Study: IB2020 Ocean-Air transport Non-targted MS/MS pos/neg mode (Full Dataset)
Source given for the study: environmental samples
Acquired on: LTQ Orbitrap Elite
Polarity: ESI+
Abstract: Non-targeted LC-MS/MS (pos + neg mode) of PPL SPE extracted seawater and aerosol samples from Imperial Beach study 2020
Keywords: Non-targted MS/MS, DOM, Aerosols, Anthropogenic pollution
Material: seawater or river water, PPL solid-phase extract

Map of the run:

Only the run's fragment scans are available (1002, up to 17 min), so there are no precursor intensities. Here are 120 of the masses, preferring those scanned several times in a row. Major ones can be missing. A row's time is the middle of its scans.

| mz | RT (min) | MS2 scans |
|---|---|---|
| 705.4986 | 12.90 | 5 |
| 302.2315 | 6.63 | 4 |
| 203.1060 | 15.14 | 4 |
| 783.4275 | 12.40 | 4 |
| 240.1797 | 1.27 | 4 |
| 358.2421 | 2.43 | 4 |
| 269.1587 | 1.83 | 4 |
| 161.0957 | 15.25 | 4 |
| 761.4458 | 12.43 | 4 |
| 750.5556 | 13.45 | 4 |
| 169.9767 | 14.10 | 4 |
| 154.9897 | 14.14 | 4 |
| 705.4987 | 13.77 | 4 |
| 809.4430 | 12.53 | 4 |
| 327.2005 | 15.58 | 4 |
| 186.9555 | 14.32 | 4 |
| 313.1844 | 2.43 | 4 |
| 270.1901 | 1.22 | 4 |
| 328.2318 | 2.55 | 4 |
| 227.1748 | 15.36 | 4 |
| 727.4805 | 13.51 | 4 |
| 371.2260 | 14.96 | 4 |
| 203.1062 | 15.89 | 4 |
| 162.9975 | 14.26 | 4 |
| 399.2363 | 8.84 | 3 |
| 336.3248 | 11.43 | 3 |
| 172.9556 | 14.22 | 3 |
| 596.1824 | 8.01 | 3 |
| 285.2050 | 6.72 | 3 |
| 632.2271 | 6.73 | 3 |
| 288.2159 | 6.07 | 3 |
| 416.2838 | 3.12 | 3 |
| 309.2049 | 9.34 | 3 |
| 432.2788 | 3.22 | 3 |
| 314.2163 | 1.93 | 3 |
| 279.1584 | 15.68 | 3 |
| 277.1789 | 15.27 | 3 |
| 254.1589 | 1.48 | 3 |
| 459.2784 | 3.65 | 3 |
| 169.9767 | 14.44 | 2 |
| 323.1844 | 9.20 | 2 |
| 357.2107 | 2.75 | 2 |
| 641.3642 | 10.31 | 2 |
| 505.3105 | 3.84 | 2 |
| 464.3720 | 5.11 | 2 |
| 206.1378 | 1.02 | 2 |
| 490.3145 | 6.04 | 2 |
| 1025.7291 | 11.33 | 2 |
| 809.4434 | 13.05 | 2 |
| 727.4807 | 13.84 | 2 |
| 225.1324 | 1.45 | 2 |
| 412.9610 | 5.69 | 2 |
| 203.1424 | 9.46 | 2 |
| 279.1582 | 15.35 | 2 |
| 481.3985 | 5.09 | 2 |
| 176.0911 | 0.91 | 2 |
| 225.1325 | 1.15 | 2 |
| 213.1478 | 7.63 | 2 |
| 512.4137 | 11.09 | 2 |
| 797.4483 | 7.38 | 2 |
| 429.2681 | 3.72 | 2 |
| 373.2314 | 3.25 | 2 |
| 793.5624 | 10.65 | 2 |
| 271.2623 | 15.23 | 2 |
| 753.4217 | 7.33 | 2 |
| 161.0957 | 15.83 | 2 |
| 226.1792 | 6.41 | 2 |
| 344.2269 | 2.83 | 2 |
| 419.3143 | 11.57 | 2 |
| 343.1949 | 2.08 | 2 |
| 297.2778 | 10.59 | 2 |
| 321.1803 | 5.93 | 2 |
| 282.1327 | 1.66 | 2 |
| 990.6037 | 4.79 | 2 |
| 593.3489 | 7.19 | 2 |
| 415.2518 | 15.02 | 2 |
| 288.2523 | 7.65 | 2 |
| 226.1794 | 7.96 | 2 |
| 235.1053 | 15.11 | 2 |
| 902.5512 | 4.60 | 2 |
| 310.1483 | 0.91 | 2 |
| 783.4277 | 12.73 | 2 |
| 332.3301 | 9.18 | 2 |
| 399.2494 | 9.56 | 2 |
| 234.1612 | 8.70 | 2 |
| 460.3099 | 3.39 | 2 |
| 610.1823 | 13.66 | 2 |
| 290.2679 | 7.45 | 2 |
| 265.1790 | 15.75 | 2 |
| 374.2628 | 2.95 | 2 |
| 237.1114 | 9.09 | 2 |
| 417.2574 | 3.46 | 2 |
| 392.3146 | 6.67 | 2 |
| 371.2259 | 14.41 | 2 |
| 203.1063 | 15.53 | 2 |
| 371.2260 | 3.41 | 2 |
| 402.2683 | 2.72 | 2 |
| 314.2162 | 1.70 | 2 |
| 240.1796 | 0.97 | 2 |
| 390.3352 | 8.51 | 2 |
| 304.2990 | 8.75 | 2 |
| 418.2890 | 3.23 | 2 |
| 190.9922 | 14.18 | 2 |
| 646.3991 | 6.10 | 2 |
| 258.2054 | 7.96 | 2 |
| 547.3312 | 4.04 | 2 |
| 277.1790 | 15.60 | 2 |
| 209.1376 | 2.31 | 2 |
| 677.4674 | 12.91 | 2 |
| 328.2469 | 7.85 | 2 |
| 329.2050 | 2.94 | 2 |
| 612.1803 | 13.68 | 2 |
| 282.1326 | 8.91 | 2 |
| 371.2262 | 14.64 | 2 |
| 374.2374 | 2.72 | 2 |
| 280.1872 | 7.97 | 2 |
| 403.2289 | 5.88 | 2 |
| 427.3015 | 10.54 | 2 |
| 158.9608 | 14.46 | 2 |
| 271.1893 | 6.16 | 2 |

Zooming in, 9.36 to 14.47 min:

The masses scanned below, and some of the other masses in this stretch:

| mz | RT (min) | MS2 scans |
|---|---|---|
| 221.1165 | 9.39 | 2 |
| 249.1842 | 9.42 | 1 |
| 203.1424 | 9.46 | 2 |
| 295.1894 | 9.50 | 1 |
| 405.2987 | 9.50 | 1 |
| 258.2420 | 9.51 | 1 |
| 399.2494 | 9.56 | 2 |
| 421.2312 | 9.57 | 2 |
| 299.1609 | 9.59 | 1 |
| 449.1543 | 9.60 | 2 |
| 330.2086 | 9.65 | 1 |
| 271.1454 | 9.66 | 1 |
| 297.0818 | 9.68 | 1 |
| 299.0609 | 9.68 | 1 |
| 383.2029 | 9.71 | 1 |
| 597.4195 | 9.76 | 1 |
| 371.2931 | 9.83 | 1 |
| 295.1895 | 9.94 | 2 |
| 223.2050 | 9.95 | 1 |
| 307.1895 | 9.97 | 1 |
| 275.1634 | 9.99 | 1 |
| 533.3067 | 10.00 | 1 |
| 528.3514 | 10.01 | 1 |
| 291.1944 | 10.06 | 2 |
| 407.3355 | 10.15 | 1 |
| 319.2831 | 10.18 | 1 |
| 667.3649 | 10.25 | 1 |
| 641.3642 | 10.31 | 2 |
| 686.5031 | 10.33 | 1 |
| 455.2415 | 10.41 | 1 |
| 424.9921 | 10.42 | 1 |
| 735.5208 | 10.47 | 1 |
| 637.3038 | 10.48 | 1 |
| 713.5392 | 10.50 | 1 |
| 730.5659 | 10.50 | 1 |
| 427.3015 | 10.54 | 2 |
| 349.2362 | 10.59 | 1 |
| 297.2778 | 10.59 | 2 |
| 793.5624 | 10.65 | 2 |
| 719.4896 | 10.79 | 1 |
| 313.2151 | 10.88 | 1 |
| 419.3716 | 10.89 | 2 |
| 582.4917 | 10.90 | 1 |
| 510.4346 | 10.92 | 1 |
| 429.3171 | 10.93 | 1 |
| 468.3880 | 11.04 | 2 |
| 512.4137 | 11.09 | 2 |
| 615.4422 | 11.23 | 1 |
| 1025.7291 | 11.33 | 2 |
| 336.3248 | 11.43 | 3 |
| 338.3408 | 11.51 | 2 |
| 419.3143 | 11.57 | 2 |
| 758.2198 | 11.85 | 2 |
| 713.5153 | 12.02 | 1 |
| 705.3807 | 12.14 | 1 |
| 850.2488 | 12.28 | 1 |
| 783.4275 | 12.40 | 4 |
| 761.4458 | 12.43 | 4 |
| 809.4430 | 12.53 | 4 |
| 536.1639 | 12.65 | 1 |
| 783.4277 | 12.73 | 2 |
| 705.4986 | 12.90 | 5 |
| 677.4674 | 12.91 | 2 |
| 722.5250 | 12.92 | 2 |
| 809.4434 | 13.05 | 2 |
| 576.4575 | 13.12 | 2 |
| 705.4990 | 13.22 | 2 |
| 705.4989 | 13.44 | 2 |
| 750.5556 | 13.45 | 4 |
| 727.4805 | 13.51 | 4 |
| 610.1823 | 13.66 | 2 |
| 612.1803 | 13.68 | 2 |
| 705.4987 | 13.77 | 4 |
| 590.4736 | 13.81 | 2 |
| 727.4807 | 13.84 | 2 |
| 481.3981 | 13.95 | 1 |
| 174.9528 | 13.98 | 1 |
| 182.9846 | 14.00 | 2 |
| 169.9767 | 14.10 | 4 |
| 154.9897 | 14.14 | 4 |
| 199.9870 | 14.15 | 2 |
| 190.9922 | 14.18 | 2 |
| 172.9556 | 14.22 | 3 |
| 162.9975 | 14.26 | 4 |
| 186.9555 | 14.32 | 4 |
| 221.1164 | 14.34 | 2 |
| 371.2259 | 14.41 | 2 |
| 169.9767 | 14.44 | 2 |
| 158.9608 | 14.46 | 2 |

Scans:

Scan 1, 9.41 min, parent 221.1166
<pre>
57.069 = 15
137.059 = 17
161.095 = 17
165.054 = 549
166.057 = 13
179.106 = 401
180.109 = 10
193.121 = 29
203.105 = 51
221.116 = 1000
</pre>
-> Composition C13H17O3+; not identified further. Estimated probability 1.00.
Annotated peaks:
  165.054 C9H9O3+ loss of C4H8
  179.106 C11H15O2+ loss of C2H2O
  193.121 C12H17O2+ loss of CO
  203.105 C13H15O2+ loss of H2O
  221.116 C13H17O3+ precursor

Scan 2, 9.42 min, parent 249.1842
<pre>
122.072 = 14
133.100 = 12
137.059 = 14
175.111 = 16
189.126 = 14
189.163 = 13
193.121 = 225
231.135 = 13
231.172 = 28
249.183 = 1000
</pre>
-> Composition C16H25O2+; not identified further. Estimated probability 0.99.
Annotated peaks:
  133.100 C10H13+ loss of C6H12O2
  137.059 C8H9O2+ loss of C8H16
  175.111 C12H15O+ loss of C4H10O
  189.126 C13H17O+ loss of C3H8O
  189.163 C14H21+ loss of C2H4O2
  193.121 C12H17O2+ loss of C4H8
  231.172 C16H23O+ loss of H2O
  249.183 C16H25O2+ precursor

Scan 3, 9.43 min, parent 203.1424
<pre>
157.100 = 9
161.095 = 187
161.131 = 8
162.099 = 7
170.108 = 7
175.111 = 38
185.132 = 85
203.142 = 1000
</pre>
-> Composition C14H19O+; not identified further. Estimated probability 1.00.
Annotated peaks:
  157.100 C12H13+ loss of C2H6O
  161.095 C11H13O+ loss of C3H6
  161.131 C12H17+ loss of C2H2O
  175.111 C12H15O+ loss of C2H4
  185.132 C14H17+ loss of H2O
  203.142 C14H19O+ precursor

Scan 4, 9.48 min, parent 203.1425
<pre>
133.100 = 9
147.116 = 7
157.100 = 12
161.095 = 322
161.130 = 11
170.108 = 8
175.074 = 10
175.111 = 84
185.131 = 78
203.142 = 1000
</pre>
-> Composition C14H19O+; not identified further. Estimated probability 1.00.
Annotated peaks:
  161.095 C11H13O+ loss of C3H6
  175.111 C12H15O+ loss of C2H4
  185.131 C14H17+ loss of H2O
  203.142 C14H19O+ precursor

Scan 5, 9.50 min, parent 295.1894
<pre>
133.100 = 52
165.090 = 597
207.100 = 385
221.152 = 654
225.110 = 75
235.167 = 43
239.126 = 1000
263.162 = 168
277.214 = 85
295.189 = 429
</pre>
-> Composition C17H27O4+; not identified further. Estimated probability 0.99.
Annotated peaks:
  133.100 C10H13+ loss of C7H14O4
  165.090 C10H13O2+ loss of C7H14O2
  207.100 C12H15O3+ loss of C5H12O
  221.152 C14H21O2+ loss of C3H6O2
  225.110 C12H17O4+ loss of C5H10
  235.167 C15H23O2+ loss of C2H4O2
  239.126 C13H19O4+ loss of C4H8
  263.162 C16H23O3+ loss of CH4O
  295.189 C17H27O4+ precursor

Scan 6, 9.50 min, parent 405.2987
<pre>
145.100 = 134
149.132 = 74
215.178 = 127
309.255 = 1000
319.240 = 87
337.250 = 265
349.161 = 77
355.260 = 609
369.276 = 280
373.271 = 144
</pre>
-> Level 2: methyl (3alpha)-3-hydroxy-12-oxocholan-24-oate | C25H40O4 | [M+H]+ | C1(=O)CC2C(CCC3CC(O)CCC32C)C2CCC(C(C)CCC(=O)OC)C12C. (Lipids and lipid-like molecules > Steroids and steroid derivatives).
Annotated peaks:
  145.100 C11H13+
  149.132 C11H17+
  215.178 C16H23+ loss of C9H18O4
  309.255 C23H33+
  319.240 C24H31+
  337.250 C24H33O+
  355.260 C24H35O2+
  369.276 C25H37O2+ loss of 2 H2O
  373.271 C24H37O3+ loss of CH4O

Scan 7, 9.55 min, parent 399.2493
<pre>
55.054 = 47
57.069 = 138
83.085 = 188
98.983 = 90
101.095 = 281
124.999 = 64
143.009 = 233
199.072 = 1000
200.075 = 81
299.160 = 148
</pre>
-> C18H39O7P, seen as [M+H]+. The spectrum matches Tri(butoxyethyl)phosphate, C(COP(=O)(OCCOCCCC)OCCOCCCC)OCCCC (MSI level 2). Belongs to Organic acids and derivatives > Organic phosphoric acids and derivatives.
Annotated peaks:
  57.069 C4H9+
  83.085 C6H11+
  98.983 H4O4P+
  101.095 C6H13O+
  124.999 C2H6O4P+
  143.009 C2H8O5P+
  199.072 C6H16O5P+
  299.160 C12H28O6P+ loss of C6H12O

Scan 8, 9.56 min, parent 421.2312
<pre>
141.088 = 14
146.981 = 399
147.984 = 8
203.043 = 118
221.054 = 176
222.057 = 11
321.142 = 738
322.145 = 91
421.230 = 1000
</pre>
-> Comes out with scan 7, and together they fit one molecule, C18H39O7P, as [M+H]+ there and [M+Na]+ here. The ion is then C18H39NaO7P+.
Structure candidates for C18H39O7P [M+Na]+, most likely first:
  Tri(butoxyethyl)phosphate, CCCCOCCOP(=O)(OCCOCCCC)OCCOCCCC (0.17)
  none of these (0.83)
Annotated peaks:
  146.981 C2H5NaO4P+
  203.043 C6H13NaO4P+
  221.054 C6H15NaO5P+
  321.142 C12H27NaO6P+ loss of C6H12O
  421.230 C18H39NaO7P+ precursor

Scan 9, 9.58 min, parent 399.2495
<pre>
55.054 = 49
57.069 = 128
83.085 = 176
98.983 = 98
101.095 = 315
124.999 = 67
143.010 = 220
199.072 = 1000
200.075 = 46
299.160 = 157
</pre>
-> Tri(butoxyethyl)phosphate, C18H39O7P, [M+H]+, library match (level 2). SMILES CCCCOCCOP(=O)(OCCOCCCC)OCCOCCCC. Belongs to Organic acids and derivatives / Organic phosphoric acids and derivatives.
Annotated peaks:
  57.069 C4H9+
  83.085 C6H11+
  98.983 H4O4P+
  101.095 C6H13O+
  124.999 C2H6O4P+
  143.010 C2H8O5P+
  199.072 C6H16O5P+
  299.160 C12H28O6P+ loss of C6H12O

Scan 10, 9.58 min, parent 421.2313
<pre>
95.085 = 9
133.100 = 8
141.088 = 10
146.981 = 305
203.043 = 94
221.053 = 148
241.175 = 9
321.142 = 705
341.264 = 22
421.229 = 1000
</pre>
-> Elutes with scan 7, and together they fit one molecule, C18H39O7P, as [M+H]+ there and [M+Na]+ here. The ion is then C18H39NaO7P+.
Structure candidates for C18H39O7P [M+Na]+, most likely first:
  Tri(butoxyethyl)phosphate, CCCCOCCOP(=O)(OCCOCCCC)OCCOCCCC (0.17)
  none of these (0.83)
Annotated peaks:
  146.981 C2H5NaO4P+
  203.043 C6H13NaO4P+
  221.053 C6H15NaO5P+
  321.142 C12H27NaO6P+ loss of C6H12O
  421.229 C18H39NaO7P+ precursor

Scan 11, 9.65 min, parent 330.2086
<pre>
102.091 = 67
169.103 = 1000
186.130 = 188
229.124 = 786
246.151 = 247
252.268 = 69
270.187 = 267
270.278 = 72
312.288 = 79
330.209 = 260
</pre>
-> Ion C17H32NO3S+, likely [M+H]+ of C17H31NO3S; structure open. Estimated probability 0.91. Likely class: Carboxylic acids and derivatives.
Annotated peaks:
  102.091 C5H12NO+
  169.103 C10H17S+ loss of C7H15NO3
  186.130 C10H20NS+ loss of C7H12O3
  229.124 C12H21O2S+ loss of C5H11NO
  246.151 C12H24NO2S+ loss of C5H8O
  270.187 C15H28NOS+ loss of C2H4O2
  330.209 C17H32NO3S+ precursor

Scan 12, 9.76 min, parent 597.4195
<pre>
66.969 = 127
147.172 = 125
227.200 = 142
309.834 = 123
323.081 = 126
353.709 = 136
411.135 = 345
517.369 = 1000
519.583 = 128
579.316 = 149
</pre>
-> Composition C30H61O11+; not identified further. This scan alone may not settle the call.

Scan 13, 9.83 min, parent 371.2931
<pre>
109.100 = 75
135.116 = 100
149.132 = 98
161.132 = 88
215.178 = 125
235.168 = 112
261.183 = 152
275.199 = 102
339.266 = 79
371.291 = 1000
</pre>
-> Composition C25H39O2+; not identified further. Estimated probability 1.00. Likely class: Steroids and steroid derivatives.
Annotated peaks:
  109.100 C8H13+
  135.116 C10H15+
  149.132 C11H17+
  161.132 C12H17+
  215.178 C16H23+ loss of C9H16O2
  235.168 C15H23O2+ loss of C10H16
  261.183 C17H25O2+ loss of C8H14
  275.199 C18H27O2+ loss of C7H12
  339.266 C24H35O+ loss of CH4O
  371.291 C25H39O2+ precursor

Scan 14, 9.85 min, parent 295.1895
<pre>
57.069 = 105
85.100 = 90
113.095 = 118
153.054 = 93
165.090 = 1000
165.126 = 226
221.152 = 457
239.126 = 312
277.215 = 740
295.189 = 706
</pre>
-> Ion C17H27O4+, likely [M+H]+ of C17H26O4; structure open. Estimated probability 0.88.
Annotated peaks:
  57.069 C4H9+
  85.100 C6H13+
  113.095 C7H13O+ loss of C10H14O3
  153.054 C8H9O3+ loss of C9H18O
  165.090 C10H13O2+ loss of C7H14O2
  165.126 C11H17O+ loss of C6H10O3
  221.152 C14H21O2+ loss of C3H6O2
  239.126 C13H19O4+ loss of C4H8
  295.189 C17H27O4+ precursor

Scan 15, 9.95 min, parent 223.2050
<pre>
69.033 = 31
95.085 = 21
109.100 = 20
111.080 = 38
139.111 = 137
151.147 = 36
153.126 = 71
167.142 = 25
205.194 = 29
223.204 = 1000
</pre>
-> Ion C15H27O+, likely [M+H]+ of C15H26O; structure open. Estimated probability 0.99.
Annotated peaks:
  69.033 C4H5O+ loss of C11H22
  95.085 C7H11+ loss of C8H16O
  109.100 C8H13+ loss of C7H14O
  111.080 C7H11O+ loss of C8H16
  139.111 C9H15O+ loss of C6H12
  151.147 C11H19+ loss of C4H8O
  153.126 C10H17O+ loss of C5H10
  167.142 C11H19O+ loss of C4H8
  205.194 C15H25+ loss of H2O
  223.204 C15H27O+ precursor

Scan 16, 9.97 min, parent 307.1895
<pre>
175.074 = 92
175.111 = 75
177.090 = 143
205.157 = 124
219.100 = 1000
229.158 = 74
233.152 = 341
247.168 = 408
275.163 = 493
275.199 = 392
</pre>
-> Ion C18H27O4+, likely [M+H]+ of C18H26O4; structure open. Estimated probability 0.83.
Annotated peaks:
  175.074 C11H11O2+ loss of C7H16O2
  175.111 C12H15O+ loss of C6H12O3
  177.090 C11H13O2+ loss of C7H14O2
  205.157 C14H21O+ loss of C4H6O3
  219.100 C13H15O3+ loss of C5H12O
  229.158 C16H21O+ loss of C2H6O3
  233.152 C15H21O2+ loss of C3H6O2
  247.168 C16H23O2+ loss of C2H4O2
  275.163 C17H23O3+ loss of CH4O

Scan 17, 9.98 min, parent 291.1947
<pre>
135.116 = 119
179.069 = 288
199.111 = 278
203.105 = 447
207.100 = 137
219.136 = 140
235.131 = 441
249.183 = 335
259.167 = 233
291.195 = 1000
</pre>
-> Composition C18H27O3+; not identified further. Estimated probability 0.99.
Annotated peaks:
  135.116 C10H15+ loss of C8H12O3
  179.069 C10H11O3+ loss of C8H16
  203.105 C13H15O2+ loss of C5H12O
  207.100 C12H15O3+ loss of C6H12
  219.136 C14H19O2+ loss of C4H8O
  235.131 C14H19O3+ loss of C4H8
  249.183 C16H25O2+ loss of C2H2O
  259.167 C17H23O2+ loss of CH4O
  291.195 C18H27O3+ precursor

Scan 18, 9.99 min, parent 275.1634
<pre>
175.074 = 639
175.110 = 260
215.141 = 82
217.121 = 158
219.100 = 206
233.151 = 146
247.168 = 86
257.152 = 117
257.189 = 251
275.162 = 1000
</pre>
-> Composition C17H23O3+; not identified further. Estimated probability 0.99.
Annotated peaks:
  175.074 C11H11O2+ loss of C6H12O
  175.110 C12H15O+ loss of C5H8O2
  215.141 C15H19O+ loss of C2H4O2
  217.121 C14H17O2+ loss of C3H6O
  219.100 C13H15O3+ loss of C4H8
  233.151 C15H21O2+ loss of C2H2O
  247.168 C16H23O2+ loss of CO
  257.152 C17H21O2+ loss of H2O
  275.162 C17H23O3+ precursor

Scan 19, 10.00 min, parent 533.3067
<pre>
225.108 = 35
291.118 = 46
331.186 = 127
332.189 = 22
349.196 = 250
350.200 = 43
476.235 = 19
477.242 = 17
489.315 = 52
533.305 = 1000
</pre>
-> Ion C28H46NaO8+, likely [M+Na]+ of C28H46O8; structure open. Estimated probability 0.86.
Annotated peaks:
  225.108 C10H18NaO4+
  291.118 C14H20NaO5+
  331.186 C18H28NaO4+
  349.196 C18H30NaO5+ loss of C10H16O3
  477.242 C24H38NaO8+ loss of C4H8
  489.315 C27H46NaO6+ loss of CO2
  533.305 C28H46NaO8+ precursor

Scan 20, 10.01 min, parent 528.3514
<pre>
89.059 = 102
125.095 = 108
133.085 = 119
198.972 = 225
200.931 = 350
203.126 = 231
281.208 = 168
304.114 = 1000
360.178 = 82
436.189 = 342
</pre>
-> Comes out with scan 19, and together they fit one molecule, C28H46O8, as [M+Na]+ there and [M+NH4]+ here. That would make the ion C28H50NO8+.
Annotated peaks:
  125.095 C8H13O+
  203.126 C10H19O4+
  304.114 C13H20O8+•

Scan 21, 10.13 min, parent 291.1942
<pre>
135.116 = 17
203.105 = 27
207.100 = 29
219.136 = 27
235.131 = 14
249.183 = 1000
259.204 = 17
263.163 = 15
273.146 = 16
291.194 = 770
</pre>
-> Composition C18H27O3+; not identified further. Estimated probability 0.98.
Annotated peaks:
  249.183 C16H25O2+ loss of C2H2O
  291.194 C18H27O3+ precursor

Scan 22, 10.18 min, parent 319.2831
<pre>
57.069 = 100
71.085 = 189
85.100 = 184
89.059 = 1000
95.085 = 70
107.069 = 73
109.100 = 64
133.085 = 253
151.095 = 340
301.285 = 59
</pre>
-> C18H38O4, seen as [M+H]+. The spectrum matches Triethylene Glycol Monododecyl Ether, CCCCCCCCCCCCOCCOCCOCCO (MSI level 2). The spectrum does not place double bonds or branches.
Annotated peaks:
  57.069 C4H9+
  71.085 C5H11+
  85.100 C6H13+
  107.069 C4H11O3+
  151.095 C6H15O4+ loss of C12H24

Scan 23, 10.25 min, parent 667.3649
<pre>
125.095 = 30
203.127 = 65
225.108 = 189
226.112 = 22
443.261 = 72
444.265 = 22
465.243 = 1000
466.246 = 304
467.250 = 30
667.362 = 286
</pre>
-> Ion C33H56NaO12+, likely [M+Na]+ of C33H56O12; structure open. Estimated probability 0.99. Likely class: Glycerolipids.
Structure candidates for C33H56O12 [M+Na]+, most likely first:
  COC(=O)CCCCCCCC(=O)OCC(COC(=O)CCCCCCCC(=O)OC)OC(=O)CCCCCCCC(=O)OC (in silico) (0.20)
  none of these (0.80)
Annotated peaks:
  203.127 C10H19O4+
  225.108 C10H18NaO4+
  443.261 C23H39O8+
  465.243 C23H38NaO8+
  667.362 C33H56NaO12+ precursor

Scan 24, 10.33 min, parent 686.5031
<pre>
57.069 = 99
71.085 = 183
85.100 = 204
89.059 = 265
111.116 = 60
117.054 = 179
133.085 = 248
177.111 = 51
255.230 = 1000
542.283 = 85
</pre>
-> Best ion formula, uncertain: C34H72NO12+. This spectrum alone may not be enough to confirm it. Estimated probability 0.58.
Structure candidates for C34H68O12 [M+NH4]+, most likely first:
  CCCCCCCCCCCCCCOCCOCCOCCOCCOCCOCCOCCOCCOCCOCC(=O)O (0.23)
  none of these (0.77)
Annotated peaks:
  57.069 C4H9+
  71.085 C5H11+
  85.100 C6H13+
  89.059 C4H9O2+
  111.116 C8H15+
  117.054 C5H9O3+
  133.085 C6H13O3+
  177.111 C8H17O4+
  255.230 C16H31O2+

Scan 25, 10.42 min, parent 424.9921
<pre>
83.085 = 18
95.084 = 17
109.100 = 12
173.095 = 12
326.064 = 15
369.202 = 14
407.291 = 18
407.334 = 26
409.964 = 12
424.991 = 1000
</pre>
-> By mass alone: 83.085 C6H11+. No confident formula. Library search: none.

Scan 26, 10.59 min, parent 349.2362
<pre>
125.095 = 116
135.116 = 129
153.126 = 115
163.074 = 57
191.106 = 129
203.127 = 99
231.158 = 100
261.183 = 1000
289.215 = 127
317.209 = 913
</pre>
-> Ion C21H33O4+, likely [M+H]+ of C21H32O4; structure open. Estimated probability 0.89.
Annotated peaks:
  125.095 C8H13O+
  135.116 C10H15+
  153.126 C10H17O+ loss of C11H16O3
  163.074 C10H11O2+ loss of C11H22O2
  191.106 C12H15O2+ loss of C9H18O2
  203.127 C10H19O4+ loss of C11H14
  231.158 C12H23O4+ loss of C9H10
  261.183 C17H25O2+ loss of C4H8O2
  289.215 C19H29O2+ loss of C2H4O2
  317.209 C20H29O3+ loss of CH4O

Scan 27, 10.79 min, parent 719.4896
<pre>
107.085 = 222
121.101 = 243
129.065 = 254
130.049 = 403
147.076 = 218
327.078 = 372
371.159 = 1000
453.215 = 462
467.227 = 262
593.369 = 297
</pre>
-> Composition C36H72NaO12+; not identified further. Another ion of the same compound would help confirm this.

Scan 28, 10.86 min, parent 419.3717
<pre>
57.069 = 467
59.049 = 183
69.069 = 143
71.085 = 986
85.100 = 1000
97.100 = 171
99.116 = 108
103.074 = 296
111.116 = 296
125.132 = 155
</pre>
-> Ion C24H51O5+, likely [M+H]+ of C24H50O5; structure open. Estimated probability 0.93. Likely class: Organooxygen compounds.
Structure candidates for C24H50O5 [M+H]+, most likely first:
  CCCCCCCCCCCCOCC(C)OCC(C)OCC(C)OCC(C)O (0.09)
  CCCCCCCCCCCCCOCC(C)OCC(C)OCC(C)OCCO (in silico) (0.03)
  none of these (0.88)
Annotated peaks:
  57.069 C4H9+
  59.049 C3H7O+
  69.069 C5H9+
  71.085 C5H11+
  85.100 C6H13+
  97.100 C7H13+
  99.116 C7H15+
  103.074 C5H11O2+
  111.116 C8H15+
  125.132 C9H17+

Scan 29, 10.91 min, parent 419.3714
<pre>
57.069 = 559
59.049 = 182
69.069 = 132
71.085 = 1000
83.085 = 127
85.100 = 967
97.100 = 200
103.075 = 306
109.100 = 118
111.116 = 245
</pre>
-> Ion C24H51O5+, likely [M+H]+ of C24H50O5; structure open. Estimated probability 0.92. Likely class: Organooxygen compounds.
Structure candidates for C24H50O5 [M+H]+, most likely first:
  CCCCCCCCCCCCOCC(C)OCC(C)OCC(C)OCC(C)O (0.09)
  CCCCCCCCCCCCCOCC(C)OCC(C)OCC(C)OCCO (in silico) (0.03)
  none of these (0.88)
Annotated peaks:
  57.069 C4H9+
  59.049 C3H7O+
  69.069 C5H9+
  71.085 C5H11+
  83.085 C6H11+
  85.100 C6H13+
  97.100 C7H13+
  103.075 C5H11O2+
  109.100 C8H13+
  111.116 C8H15+

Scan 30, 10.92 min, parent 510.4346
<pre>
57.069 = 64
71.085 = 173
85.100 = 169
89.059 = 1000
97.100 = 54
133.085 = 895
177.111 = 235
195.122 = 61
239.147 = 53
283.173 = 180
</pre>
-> Ion C27H60NO7+, likely [M+NH4]+ of C27H56O7; structure open. Estimated probability 0.97. Likely class: Organooxygen compounds.
Structure candidates for C27H56O7 [M+NH4]+, most likely first:
  CCCCCCCCCCCCCCCOCCOCCOCCOCCOCCOCCO (0.50)
  none of these (0.50)
Annotated peaks:
  57.069 C4H9+
  71.085 C5H11+
  85.100 C6H13+
  97.100 C7H13+
  195.122 C8H19O5+
  239.147 C10H23O6+
  283.173 C12H27O7+

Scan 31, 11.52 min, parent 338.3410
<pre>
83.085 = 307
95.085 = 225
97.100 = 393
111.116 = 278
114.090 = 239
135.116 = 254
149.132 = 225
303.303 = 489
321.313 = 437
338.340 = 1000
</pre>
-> FA 22:1 amide, C22H43NO, [M+H]+ (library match). (fatty acid amide).
Annotated peaks:
  83.085 C6H11+
  95.085 C7H11+
  97.100 C7H13+
  111.116 C8H15+
  114.090 C6H12NO+
  135.116 C10H15+
  149.132 C11H17+
  303.303 C22H39+ loss of H2O + NH3
  321.313 C22H41O+ loss of NH3
  338.340 C22H44NO+ precursor

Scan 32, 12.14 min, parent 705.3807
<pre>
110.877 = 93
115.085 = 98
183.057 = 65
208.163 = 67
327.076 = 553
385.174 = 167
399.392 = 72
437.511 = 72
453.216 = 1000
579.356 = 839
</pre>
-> No confident formula. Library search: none.

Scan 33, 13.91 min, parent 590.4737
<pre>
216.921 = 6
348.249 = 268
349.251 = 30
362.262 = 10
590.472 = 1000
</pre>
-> Ion C34H65NNaO5+, likely [M+Na]+ of C34H65NO5; structure open. Estimated probability 0.99. Likely class: Carboxylic acids and derivatives.
Annotated peaks:
  348.249 C19H35NNaO3+
  590.472 C34H65NNaO5+ precursor

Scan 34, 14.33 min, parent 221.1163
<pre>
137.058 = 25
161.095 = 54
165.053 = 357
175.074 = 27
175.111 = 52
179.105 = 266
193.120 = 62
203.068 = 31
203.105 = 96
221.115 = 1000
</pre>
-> Composition C13H17O3+; not identified further. Estimated probability 1.00.
Annotated peaks:
  137.058 C8H9O2+ loss of C5H8O
  161.095 C11H13O+ loss of C2H4O2
  165.053 C9H9O3+ loss of C4H8
  175.074 C11H11O2+ loss of C2H6O
  175.111 C12H15O+ loss of CH2O2
  179.105 C11H15O2+ loss of C2H2O
  193.120 C12H17O2+ loss of CO
  203.105 C13H15O2+ loss of H2O
  221.115 C13H17O3+ precursor

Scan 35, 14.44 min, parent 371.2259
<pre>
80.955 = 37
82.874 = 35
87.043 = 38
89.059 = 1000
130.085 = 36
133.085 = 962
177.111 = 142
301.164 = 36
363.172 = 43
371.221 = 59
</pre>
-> [M+H]+ of C16H34O9: Octaethylene glycol, OCCOCCOCCOCCOCCOCCOCCOCCO, or an isomer much like it. Estimated probability 0.92. Likely class: Organooxygen compounds.
Structure candidates for C16H34O9 [M+H]+, most likely first:
  Octaethylene glycol, OCCOCCOCCOCCOCCOCCOCCOCCO (0.46)
  none of these (0.54)
Annotated peaks:
  89.059 C4H9O2+
  133.085 C6H13O3+
  177.111 C8H17O4+ loss of C8H18O5
  371.221 C16H35O9+ precursor

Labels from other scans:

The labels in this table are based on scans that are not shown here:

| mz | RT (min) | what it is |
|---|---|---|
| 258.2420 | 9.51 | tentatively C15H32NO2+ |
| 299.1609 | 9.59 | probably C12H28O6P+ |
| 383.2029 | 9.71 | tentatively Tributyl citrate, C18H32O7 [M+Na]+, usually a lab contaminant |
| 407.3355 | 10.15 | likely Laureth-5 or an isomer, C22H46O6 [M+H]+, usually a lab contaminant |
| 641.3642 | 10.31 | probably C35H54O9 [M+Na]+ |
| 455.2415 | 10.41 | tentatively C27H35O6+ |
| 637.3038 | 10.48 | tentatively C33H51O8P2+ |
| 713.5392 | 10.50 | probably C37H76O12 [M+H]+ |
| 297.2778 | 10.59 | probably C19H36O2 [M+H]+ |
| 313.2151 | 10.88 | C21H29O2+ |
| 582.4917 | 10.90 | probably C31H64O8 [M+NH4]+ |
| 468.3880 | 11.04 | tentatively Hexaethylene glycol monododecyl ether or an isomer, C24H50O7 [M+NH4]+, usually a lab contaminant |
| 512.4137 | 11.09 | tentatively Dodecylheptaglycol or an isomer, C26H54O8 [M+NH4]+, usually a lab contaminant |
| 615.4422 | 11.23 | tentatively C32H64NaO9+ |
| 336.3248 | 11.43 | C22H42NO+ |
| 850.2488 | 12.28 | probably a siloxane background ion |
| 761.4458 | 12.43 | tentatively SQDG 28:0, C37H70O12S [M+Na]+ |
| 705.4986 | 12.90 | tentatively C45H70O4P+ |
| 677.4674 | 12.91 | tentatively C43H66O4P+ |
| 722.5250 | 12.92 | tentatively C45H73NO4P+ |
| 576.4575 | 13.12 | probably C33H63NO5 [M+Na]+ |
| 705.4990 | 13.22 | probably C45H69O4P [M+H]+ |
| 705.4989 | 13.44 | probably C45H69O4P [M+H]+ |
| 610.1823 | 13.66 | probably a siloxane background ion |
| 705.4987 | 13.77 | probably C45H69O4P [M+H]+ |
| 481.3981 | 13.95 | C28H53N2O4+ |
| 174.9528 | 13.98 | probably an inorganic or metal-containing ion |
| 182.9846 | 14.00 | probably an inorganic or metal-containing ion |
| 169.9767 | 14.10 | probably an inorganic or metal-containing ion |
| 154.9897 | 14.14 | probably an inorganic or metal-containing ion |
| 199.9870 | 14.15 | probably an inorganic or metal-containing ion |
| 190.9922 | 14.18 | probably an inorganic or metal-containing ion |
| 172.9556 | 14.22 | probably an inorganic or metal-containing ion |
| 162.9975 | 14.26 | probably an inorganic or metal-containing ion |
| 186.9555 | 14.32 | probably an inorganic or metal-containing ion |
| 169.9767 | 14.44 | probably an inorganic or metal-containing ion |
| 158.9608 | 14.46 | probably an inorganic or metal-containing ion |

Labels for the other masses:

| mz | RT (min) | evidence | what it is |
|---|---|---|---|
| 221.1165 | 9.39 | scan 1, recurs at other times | C13H17O3+ (perhaps background, or a peak's tail) |
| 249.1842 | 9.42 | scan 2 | C16H25O2+ |
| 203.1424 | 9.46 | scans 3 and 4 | C14H19O+ |
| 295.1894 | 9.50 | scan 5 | C17H27O4+ |
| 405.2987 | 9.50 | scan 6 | putatively methyl (3alpha)-3-hydroxy-12-oxocholan-24-oate, C25H40O4 [M+H]+ |
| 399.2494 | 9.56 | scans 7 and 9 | putatively Tri(butoxyethyl)phosphate, C18H39O7P [M+H]+, usually a lab contaminant |
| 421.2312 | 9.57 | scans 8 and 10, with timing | probably [M+Na]+ of the molecule that gives 399.2494 (putatively Tri(butoxyethyl)phosphate), usually a lab contaminant |
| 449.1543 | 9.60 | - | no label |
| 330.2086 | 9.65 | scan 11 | probably C17H31NO3S [M+H]+ |
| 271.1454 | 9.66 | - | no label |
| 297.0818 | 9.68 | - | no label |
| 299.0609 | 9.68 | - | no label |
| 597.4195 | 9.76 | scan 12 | probably C30H61O11+ |
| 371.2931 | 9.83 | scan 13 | C25H39O2+ |
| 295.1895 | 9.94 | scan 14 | probably C17H26O4 [M+H]+ |
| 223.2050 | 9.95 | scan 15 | probably C15H26O [M+H]+ |
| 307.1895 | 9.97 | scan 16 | probably C18H26O4 [M+H]+ |
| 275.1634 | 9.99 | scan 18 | C17H23O3+ |
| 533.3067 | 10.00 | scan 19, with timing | probably [M+Na]+ of the molecule that gives 528.3514 (C28H46O8) |
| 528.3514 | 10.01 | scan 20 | probably C28H46O8 [M+NH4]+ |
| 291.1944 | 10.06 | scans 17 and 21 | C18H27O3+ |
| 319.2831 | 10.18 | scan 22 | putatively Triethylene Glycol Monododecyl Ether or an isomer, C18H38O4 [M+H]+, usually a lab contaminant |
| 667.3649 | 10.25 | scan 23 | probably C33H56O12 [M+Na]+ |
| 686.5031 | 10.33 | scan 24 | tentatively C34H72NO12+ |
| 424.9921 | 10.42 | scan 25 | no label |
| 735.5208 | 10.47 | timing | probably [M+Na]+ of the molecule that gives 713.5392 (C37H76O12) |
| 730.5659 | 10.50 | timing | probably [M+NH4]+ of the molecule that gives 713.5392 (C37H76O12) |
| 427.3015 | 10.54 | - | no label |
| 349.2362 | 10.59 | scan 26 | probably C21H32O4 [M+H]+ |
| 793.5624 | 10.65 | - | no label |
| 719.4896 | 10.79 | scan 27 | probably C36H72NaO12+ |
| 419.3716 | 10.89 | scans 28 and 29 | probably C24H50O5 [M+H]+ |
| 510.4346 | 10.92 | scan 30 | probably C27H56O7 [M+NH4]+ |
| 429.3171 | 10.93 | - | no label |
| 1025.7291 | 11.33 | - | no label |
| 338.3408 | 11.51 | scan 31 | putatively FA 22:1 amide, C22H43NO [M+H]+, usually a lab contaminant |
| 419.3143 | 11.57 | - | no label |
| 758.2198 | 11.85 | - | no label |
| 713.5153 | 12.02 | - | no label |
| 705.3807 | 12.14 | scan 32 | no label |
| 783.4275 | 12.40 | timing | probably [M+2Na-H]+ of the molecule that gives 761.4458 (tentatively SQDG 28:0) |
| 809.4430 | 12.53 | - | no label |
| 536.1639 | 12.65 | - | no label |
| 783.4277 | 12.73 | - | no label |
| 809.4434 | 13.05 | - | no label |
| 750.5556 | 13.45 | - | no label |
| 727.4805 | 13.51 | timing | probably [M+Na]+ of the molecule that gives 705.4989 (C45H69O4P) |
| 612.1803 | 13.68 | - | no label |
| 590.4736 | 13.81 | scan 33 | probably C34H65NO5 [M+Na]+ |
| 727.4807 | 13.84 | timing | probably [M+Na]+ of the molecule that gives 705.4987 (C45H69O4P) |
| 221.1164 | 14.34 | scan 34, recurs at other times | C13H17O3+ (perhaps background, or a peak's tail) |
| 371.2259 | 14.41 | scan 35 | Octaethylene glycol or an isomer, C16H34O9 [M+H]+, usually a lab contaminant |

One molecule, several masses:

- At 9.56 min, 2 masses probably come from one molecule, putatively Tri(butoxyethyl)phosphate (C18H39O7P), usually a lab contaminant: 399.2494 [M+H]+ and 421.2312 [M+Na]+.
- At 10.01 min, 2 masses probably come from one molecule, C28H46O8: 528.3514 [M+NH4]+ and 533.3067 [M+Na]+.
- At 10.50 min, 3 masses probably come from one molecule, C37H76O12: 713.5392 [M+H]+, 735.5208 [M+Na]+ and 730.5659 [M+NH4]+.
- At 12.43 min, 2 masses probably come from one molecule, tentatively SQDG 28:0 (C37H70O12S): 761.4458 [M+Na]+ and 783.4275 [M+2Na-H]+.
- At 13.44 min, 2 masses probably come from one molecule, C45H69O4P: 705.4989 [M+H]+ and 727.4805 [M+Na]+.
- At 13.77 min, 2 masses probably come from one molecule, C45H69O4P: 705.4987 [M+H]+ and 727.4807 [M+Na]+.